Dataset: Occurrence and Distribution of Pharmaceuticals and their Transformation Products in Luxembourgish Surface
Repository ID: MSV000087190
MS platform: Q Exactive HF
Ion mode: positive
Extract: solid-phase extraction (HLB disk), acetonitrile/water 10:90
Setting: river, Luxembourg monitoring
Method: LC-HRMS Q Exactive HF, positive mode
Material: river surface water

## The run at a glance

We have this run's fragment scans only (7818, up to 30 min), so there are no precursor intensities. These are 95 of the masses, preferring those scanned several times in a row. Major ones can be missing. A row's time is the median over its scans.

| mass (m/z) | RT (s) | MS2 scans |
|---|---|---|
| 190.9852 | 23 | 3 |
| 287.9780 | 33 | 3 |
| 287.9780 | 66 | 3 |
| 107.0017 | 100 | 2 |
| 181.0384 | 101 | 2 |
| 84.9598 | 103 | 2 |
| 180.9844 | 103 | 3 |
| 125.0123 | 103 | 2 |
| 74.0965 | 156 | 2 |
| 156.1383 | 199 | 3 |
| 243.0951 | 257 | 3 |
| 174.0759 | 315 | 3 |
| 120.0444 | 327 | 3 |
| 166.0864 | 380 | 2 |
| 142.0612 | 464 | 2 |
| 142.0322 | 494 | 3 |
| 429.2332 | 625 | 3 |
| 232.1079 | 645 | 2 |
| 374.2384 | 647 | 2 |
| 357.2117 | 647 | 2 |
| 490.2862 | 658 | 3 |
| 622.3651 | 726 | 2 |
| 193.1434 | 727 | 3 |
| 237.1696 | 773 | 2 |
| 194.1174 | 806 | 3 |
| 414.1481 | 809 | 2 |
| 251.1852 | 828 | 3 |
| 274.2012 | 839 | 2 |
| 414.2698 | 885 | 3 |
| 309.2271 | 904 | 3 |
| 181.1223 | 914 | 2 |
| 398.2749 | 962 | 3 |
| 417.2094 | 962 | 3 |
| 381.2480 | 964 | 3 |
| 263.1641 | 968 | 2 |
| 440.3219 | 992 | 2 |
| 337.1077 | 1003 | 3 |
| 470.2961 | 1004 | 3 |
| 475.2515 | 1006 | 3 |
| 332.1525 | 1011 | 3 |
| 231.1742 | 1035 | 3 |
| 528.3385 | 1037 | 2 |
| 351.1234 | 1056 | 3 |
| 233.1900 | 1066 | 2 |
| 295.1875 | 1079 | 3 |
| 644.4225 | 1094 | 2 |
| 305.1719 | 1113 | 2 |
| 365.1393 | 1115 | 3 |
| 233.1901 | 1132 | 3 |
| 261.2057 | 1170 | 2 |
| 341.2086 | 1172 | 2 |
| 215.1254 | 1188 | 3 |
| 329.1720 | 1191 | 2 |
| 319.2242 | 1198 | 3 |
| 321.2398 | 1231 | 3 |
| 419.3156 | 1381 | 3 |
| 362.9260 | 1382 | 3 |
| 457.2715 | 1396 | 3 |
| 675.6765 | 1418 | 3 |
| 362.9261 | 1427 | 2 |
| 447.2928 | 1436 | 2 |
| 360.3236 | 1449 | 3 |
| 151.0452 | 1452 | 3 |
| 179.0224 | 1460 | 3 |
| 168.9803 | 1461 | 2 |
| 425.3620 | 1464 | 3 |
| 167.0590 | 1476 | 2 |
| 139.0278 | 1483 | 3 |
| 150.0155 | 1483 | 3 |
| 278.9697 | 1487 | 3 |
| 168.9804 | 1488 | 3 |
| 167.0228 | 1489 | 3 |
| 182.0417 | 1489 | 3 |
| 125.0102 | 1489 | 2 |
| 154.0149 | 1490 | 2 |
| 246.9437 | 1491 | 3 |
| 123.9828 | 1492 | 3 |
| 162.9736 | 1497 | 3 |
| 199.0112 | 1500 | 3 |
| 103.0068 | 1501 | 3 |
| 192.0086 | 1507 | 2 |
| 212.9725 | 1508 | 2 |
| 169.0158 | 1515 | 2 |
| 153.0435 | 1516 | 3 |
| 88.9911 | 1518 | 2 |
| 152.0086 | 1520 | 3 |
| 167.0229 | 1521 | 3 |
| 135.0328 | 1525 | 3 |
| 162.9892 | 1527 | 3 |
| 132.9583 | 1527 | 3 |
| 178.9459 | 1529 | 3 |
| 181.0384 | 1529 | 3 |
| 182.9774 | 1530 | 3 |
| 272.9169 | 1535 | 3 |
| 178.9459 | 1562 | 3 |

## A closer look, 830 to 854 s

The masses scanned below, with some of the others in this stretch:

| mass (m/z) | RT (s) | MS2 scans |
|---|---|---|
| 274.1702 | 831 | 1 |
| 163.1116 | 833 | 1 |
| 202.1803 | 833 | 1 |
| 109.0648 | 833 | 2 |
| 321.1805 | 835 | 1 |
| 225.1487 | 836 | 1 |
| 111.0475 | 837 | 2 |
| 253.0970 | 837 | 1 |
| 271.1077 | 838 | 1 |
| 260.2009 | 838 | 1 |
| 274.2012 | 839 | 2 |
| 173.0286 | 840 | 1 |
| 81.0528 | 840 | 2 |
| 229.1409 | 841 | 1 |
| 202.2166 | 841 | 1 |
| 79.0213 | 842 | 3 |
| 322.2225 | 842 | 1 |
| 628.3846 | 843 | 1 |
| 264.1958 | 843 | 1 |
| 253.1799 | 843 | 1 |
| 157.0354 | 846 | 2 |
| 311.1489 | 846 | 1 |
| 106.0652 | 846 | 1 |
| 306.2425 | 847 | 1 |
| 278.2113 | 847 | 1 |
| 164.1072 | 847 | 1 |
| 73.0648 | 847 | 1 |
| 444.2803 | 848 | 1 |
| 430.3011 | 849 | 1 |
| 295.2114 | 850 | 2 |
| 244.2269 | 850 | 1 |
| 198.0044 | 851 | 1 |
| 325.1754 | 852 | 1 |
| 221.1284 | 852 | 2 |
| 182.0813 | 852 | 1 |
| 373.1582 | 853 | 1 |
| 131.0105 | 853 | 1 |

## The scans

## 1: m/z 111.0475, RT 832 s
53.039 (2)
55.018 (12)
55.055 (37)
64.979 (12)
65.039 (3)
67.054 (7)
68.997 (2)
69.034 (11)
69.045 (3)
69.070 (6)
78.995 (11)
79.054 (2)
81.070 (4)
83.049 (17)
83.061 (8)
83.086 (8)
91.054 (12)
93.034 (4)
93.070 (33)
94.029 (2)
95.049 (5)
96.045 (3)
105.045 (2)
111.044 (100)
Not annotated.

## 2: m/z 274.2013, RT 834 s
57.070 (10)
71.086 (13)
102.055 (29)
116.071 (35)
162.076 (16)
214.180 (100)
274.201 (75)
Ion formula C14H28NO4+; adduct and structure open. Likely class: Carboxylic acids and derivatives.
Peak formulas, by exact mass: m/z 274.201 C14H28NO4+ (precursor); m/z 214.180 C12H24NO2+ (loss of C2H4O2); m/z 162.076 C6H12NO4+ (loss of C8H16); m/z 116.071 C5H10NO2+ (loss of C9H18O2); m/z 102.055 C4H8NO2+ (loss of C10H20O2); m/z 71.086 C5H11+; m/z 57.070 C4H9+

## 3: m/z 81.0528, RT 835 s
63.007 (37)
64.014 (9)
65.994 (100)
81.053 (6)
Tentative composition C5H6N+. What was isolated is the M+1 isotope of that ion.

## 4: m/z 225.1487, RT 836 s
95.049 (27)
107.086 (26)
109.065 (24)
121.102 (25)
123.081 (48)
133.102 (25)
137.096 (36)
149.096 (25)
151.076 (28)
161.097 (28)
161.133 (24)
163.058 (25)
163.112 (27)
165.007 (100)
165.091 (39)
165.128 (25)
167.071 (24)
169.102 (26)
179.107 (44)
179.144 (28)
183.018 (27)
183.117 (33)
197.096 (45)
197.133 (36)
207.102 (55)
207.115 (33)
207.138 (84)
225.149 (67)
C13H21O3+; most likely C13H20O3 as [M+H]+. No structure assigned.
Peak formulas, by exact mass: m/z 225.149 C13H21O3+ (precursor); m/z 207.138 C13H19O2+ (loss of H2O); m/z 179.144 C12H19O+ (loss of CH2O2); m/z 179.107 C11H15O2+ (loss of C2H6O); m/z 167.071 C9H11O3+ (loss of C4H10); m/z 165.128 C11H17O+ (loss of C2H4O2); m/z 165.091 C10H13O2+ (loss of C3H8O); m/z 163.112 C11H15O+ (loss of C2H6O2); m/z 161.133 C12H17+ (loss of CH2O2 + H2O); m/z 161.097 C11H13O+; m/z 151.076 C9H11O2+ (loss of C4H10O); m/z 149.096 C10H13O+ (loss of C3H8O2); m/z 137.096 C9H13O+ (loss of C4H8O2); m/z 133.102 C10H13+ (loss of C3H8O3); m/z 123.081 C8H11O+ (loss of C5H10O2); m/z 121.102 C9H13+ (loss of C4H8O3); m/z 109.065 C7H9O+ (loss of C6H12O2); m/z 107.086 C8H11+ (loss of C5H10O3); m/z 95.049 C6H7O+ (loss of C7H14O2)

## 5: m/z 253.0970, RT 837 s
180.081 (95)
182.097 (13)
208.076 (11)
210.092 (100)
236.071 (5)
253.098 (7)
Tentatively Oxcarbazepine, NC(=O)N1c2ccccc2CC(=O)c2ccccc21 (C15H12N2O2, [M+H]+). Likely class: Benzazepines.
Peak formulas, by exact mass: m/z 253.098 C15H13N2O2+ (precursor); m/z 236.071 C15H10NO2+ (loss of NH3); m/z 210.092 C14H12NO+ (loss of HNCO); m/z 208.076 C14H10NO+ (loss of CH3NO); m/z 182.097 C13H12N+ (loss of C2HNO2); m/z 180.081 C13H10N+ (loss of C2H3NO2)
Structure candidates for C15H12N2O2 [M+H]+, most likely first: Oxcarbazepine, NC(=O)N1c2ccccc2CC(=O)c2ccccc21, p=0.61; Carbamazepine-10,11-epoxide, NC(=O)N1c2ccccc2C2OC2c2ccccc21, p=0.19; not listed, p=0.20

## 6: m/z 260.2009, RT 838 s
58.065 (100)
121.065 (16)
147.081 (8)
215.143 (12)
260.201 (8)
Neutral formula C17H27NO2 ([M+H-H2O]+); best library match Venlafaxine, SMILES COc1ccc(C(CN(C)C)C2(O)CCCCC2)cc1. (Benzenoids > Phenol ethers).
Peak formulas, by exact mass: m/z 260.201 C17H26NO+ (precursor); m/z 215.143 C15H19O+ (loss of C2H7N); m/z 147.081 C10H11O+ (loss of C7H15N); m/z 121.065 C8H9O+ (loss of C9H17N); m/z 58.065 C3H8N+ dimethyliminium

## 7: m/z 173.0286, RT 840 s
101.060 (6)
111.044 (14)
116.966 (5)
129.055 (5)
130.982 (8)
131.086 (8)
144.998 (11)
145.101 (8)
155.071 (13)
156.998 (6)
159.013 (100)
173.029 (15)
Losses from the precursor: C2H4 to 144.998. Low-mass fragments fit 111.044 C6H7O2+, 101.060 C5H9O2+.

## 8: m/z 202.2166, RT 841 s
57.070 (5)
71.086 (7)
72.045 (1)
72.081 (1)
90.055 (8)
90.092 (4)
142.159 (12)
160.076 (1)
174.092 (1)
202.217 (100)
C12H28NO+; most likely C12H27NO as [M+H]+. No structure assigned.
Peak formulas, by exact mass: m/z 202.217 C12H28NO+ (precursor); m/z 142.159 C9H20N+ (loss of C3H8O); m/z 90.092 C4H12NO+ (loss of C8H16); m/z 72.081 C4H10N+ (loss of C8H18O); m/z 71.086 C5H11+ (loss of C7H17NO); m/z 57.070 C4H9+ (loss of C8H19NO)

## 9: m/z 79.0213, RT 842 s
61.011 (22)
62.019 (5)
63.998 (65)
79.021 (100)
C2H6OS, seen as [M+H]+; assigned to Dimethyl sulfoxide, C[S+](C)[O-].
Peak formulas, by exact mass: m/z 79.021 C2H7OS+ (precursor); m/z 61.011 C2H5S+ (loss of H2O)
Structure candidates for C2H6OS [M+H]+, most likely first: Dimethyl sulfoxide, C[S+](C)[O-], p=0.90; not listed, p=0.10

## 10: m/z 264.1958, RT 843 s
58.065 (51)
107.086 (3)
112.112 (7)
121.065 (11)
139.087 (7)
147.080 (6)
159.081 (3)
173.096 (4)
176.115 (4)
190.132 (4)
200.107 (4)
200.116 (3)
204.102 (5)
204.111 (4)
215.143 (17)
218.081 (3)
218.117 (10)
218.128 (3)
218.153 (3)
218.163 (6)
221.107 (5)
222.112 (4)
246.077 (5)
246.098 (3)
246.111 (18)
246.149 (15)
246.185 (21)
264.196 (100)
C16H26NO2+; most likely C16H25NO2 as [M+H]+. No structure assigned.
Peak formulas, by exact mass: m/z 264.196 C16H26NO2+ (precursor); m/z 246.185 C16H24NO+ (loss of H2O); m/z 215.143 C15H19O+; m/z 147.080 C10H11O+ (loss of C6H15NO); m/z 121.065 C8H9O+ (loss of C8H17NO); m/z 112.112 C7H14N+ (loss of C9H12O2); m/z 107.086 C8H11+ (loss of C8H15NO2); m/z 58.065 C3H8N+
Structure candidates for C16H25NO2 [M+H]+, most likely first: COc1ccc(C(CN(C)C)C2(O)CCCC2)cc1, p=0.31; Tramadol, COc1cccc(C2(O)CCCCC2CN(C)C)c1, p=0.06; N-Desmethylvenlafaxine, CNCC(c1ccc(OC)cc1)C1(O)CCCCC1, p=0.03; not listed, p=0.60

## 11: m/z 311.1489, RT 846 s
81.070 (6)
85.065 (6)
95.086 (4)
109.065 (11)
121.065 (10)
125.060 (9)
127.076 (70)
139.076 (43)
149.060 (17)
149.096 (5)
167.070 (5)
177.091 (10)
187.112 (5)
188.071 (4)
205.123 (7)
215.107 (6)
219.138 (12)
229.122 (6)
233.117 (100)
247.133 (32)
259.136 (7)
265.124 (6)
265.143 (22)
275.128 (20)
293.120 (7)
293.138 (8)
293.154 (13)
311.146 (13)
C16H23O6+; most likely C16H22O6 as [M+H]+. No structure assigned.
Peak formulas, by exact mass: m/z 311.146 C16H23O6+ (precursor); m/z 275.128 C16H19O4+ (loss of 2 H2O); m/z 265.143 C15H21O4+ (loss of CH2O2); m/z 247.133 C15H19O3+ (loss of CH2O2 + H2O); m/z 233.117 C14H17O3+ (loss of C2H6O3); m/z 229.122 C15H17O2+; m/z 219.138 C14H19O2+ (loss of C2H4O4); m/z 215.107 C14H15O2+; m/z 205.123 C13H17O2+ (loss of C3H6O4); m/z 187.112 C13H15O+ (loss of C3H8O5); m/z 177.091 C11H13O2+ (loss of C5H10O4); m/z 167.070 C9H11O3+ (loss of C7H12O3); m/z 149.096 C10H13O+ (loss of C6H10O5); m/z 149.060 C9H9O2+ (loss of C7H14O4); m/z 139.076 C8H11O2+ (loss of C8H12O4); m/z 127.076 C7H11O2+ (loss of C9H12O4); m/z 125.060 C7H9O2+ (loss of C9H14O4); m/z 121.065 C8H9O+ (loss of C8H14O5); m/z 109.065 C7H9O+; m/z 95.086 C7H11+; m/z 85.065 C5H9O+; m/z 81.070 C6H9+

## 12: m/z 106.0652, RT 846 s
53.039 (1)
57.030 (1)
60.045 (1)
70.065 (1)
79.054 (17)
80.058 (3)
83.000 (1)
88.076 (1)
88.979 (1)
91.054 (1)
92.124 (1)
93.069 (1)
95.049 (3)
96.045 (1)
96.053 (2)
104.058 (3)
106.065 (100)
Ranked ion formulas (unconfirmed): C7H8N+ 0.33. Losses from the precursor: HCN to 79.054. Low-mass fragments fit 91.054 C7H7+, 79.054 C6H7+, 53.039 C4H5+.

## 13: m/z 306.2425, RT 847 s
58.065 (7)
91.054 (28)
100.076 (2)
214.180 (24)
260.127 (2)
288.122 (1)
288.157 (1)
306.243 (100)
Ion formula C19H32NO2+; adduct and structure open.
Peak formulas, by exact mass: m/z 306.243 C19H32NO2+ (precursor); m/z 214.180 C12H24NO2+ (loss of C7H8); m/z 100.076 C5H10NO+; m/z 91.054 C7H7+; m/z 58.065 C3H8N+

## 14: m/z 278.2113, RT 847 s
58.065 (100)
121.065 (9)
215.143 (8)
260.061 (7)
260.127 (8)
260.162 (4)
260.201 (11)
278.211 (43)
Level 2: Venlafaxine | C17H27NO2 | [M+H]+ | COc1ccc(C(CN(C)C)C2(O)CCCCC2)cc1 Could also be Zenidolol (Cc1ccc(OCC(O)C(C)NC(C)C)c2c1CCC2). Compound class: Benzenoids > Phenol ethers.
Peak formulas, by exact mass: m/z 278.211 C17H28NO2+ (precursor); m/z 260.201 C17H26NO+ (loss of H2O); m/z 215.143 C15H19O+; m/z 121.065 C8H9O+ (loss of C9H19NO); m/z 58.065 C3H8N+

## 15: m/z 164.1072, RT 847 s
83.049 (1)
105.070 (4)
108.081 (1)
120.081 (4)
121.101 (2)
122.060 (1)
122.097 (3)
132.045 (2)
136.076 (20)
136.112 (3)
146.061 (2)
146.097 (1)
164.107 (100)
Ion formula C10H14NO+; adduct and structure open.
Peak formulas, by exact mass: m/z 164.107 C10H14NO+ (precursor); m/z 146.097 C10H12N+ (loss of H2O); m/z 136.112 C9H14N+ (loss of CO); m/z 136.076 C8H10NO+ (loss of C2H4); m/z 122.097 C8H12N+ (loss of C2H2O); m/z 122.060 C7H8NO+ (loss of C3H6); m/z 121.101 C9H13+ (loss of HNCO); m/z 120.081 C8H10N+ (loss of C2H4O); m/z 108.081 C7H10N+ (loss of C3H4O); m/z 105.070 C8H9+ (loss of C2H5NO); m/z 83.049 C5H7O+ (loss of C5H7N)

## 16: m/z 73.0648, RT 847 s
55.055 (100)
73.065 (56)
C4H9O+; most likely C4H8O as [M+H]+. No structure assigned. Likely class: Organooxygen compounds.
Peak formulas, by exact mass: m/z 73.065 C4H9O+ (precursor); m/z 55.055 C4H7+ (loss of H2O)
Structure candidates for C4H8O [M+H]+, most likely first: Butanone, CCC(C)=O, p=0.47; 2-methylpropanal, CC(C)C=O, p=0.11; not listed, p=0.42

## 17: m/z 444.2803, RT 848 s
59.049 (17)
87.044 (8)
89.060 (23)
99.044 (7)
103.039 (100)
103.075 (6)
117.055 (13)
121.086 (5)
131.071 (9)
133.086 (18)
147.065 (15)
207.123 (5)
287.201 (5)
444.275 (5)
C19H42NO10+; most likely C19H38O10 as [M+NH4]+. No structure assigned. Likely class: Carboxylic acids and derivatives.
Peak formulas, by exact mass: m/z 207.123 C9H19O5+; m/z 147.065 C6H11O4+; m/z 133.086 C6H13O3+; m/z 131.071 C6H11O3+; m/z 121.086 C5H13O3+; m/z 117.055 C5H9O3+; m/z 103.075 C5H11O2+; m/z 103.039 C4H7O3+; m/z 99.044 C5H7O2+; m/z 89.060 C4H9O2+; m/z 87.044 C4H7O2+; m/z 59.049 C3H7O+
Structure candidates for C19H38O10 [M+NH4]+, most likely first: CC(C)(C)OC(=O)COCCOCCOCCOCCOCCOCCOCO (in silico), p=0.16; not listed, p=0.84

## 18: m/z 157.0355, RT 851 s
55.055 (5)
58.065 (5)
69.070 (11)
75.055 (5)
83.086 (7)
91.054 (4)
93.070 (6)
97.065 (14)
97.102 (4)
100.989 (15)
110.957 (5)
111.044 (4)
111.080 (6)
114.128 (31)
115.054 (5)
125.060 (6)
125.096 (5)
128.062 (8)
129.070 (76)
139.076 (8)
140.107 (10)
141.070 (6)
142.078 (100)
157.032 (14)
Low-mass fragments fit 75.055 C2H7N2O+.

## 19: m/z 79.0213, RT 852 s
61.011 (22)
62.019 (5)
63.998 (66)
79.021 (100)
C2H6OS, seen as [M+H]+; assigned to Dimethyl sulfoxide, C[S+](C)[O-].
Peak formulas, by exact mass: m/z 79.021 C2H7OS+ (precursor); m/z 61.011 C2H5S+ (loss of H2O)
Structure candidates for C2H6OS [M+H]+, most likely first: Dimethyl sulfoxide, C[S+](C)[O-], p=0.90; not listed, p=0.10

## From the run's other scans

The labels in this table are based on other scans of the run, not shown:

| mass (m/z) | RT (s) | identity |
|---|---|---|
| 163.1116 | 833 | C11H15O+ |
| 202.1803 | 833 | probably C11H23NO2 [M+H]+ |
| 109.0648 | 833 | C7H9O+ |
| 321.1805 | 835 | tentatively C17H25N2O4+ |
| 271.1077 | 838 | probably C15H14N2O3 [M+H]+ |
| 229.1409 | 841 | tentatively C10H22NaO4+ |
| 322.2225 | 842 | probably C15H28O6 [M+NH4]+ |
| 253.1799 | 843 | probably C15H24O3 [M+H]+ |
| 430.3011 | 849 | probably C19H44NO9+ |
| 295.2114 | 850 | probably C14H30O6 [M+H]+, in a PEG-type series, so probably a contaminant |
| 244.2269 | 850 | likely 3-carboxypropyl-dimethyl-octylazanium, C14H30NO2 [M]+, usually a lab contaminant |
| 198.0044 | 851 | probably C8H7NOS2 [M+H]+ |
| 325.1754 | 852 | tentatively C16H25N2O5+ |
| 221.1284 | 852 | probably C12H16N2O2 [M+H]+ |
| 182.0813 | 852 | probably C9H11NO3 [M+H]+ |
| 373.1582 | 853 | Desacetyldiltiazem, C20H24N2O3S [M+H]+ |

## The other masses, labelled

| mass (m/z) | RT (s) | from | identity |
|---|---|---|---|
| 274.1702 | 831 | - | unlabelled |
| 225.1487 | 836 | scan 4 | probably C13H20O3 [M+H]+ |
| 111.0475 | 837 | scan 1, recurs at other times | unlabelled (perhaps background, or a peak's tail) |
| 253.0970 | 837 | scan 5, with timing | tentatively Oxcarbazepine, C15H12N2O2 [M+H]+, though it may just be [M+H-H2O]+ of the molecule that gives 271.1077 (C15H14N2O3) |
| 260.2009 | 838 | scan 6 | putatively Venlafaxine, C17H27NO2 [M+H-H2O]+ |
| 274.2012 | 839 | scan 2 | C14H28NO4+ |
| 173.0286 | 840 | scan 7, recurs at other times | unlabelled (perhaps background, or a peak's tail) |
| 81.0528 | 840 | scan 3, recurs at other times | perhaps an isotope peak of C5H6N+ (perhaps background, or a peak's tail) |
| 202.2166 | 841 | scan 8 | probably C12H27NO [M+H]+ |
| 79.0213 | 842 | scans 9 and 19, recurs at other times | Dimethyl sulfoxide, C2H6OS [M+H]+, usually a lab contaminant (perhaps background, or a peak's tail) |
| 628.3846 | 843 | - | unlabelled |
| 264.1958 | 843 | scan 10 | probably C16H25NO2 [M+H]+ |
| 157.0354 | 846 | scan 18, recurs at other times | unlabelled (perhaps background, or a peak's tail) |
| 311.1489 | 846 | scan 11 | probably C16H22O6 [M+H]+ |
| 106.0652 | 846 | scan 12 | unlabelled |
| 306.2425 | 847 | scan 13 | C19H32NO2+ |
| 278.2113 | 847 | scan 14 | putatively Venlafaxine or an isomer, C17H27NO2 [M+H]+ |
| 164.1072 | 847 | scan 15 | C10H14NO+ |
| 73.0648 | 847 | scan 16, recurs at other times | probably C4H8O [M+H]+ (perhaps background, or a peak's tail) |
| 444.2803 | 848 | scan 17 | probably C19H38O10 [M+NH4]+ |
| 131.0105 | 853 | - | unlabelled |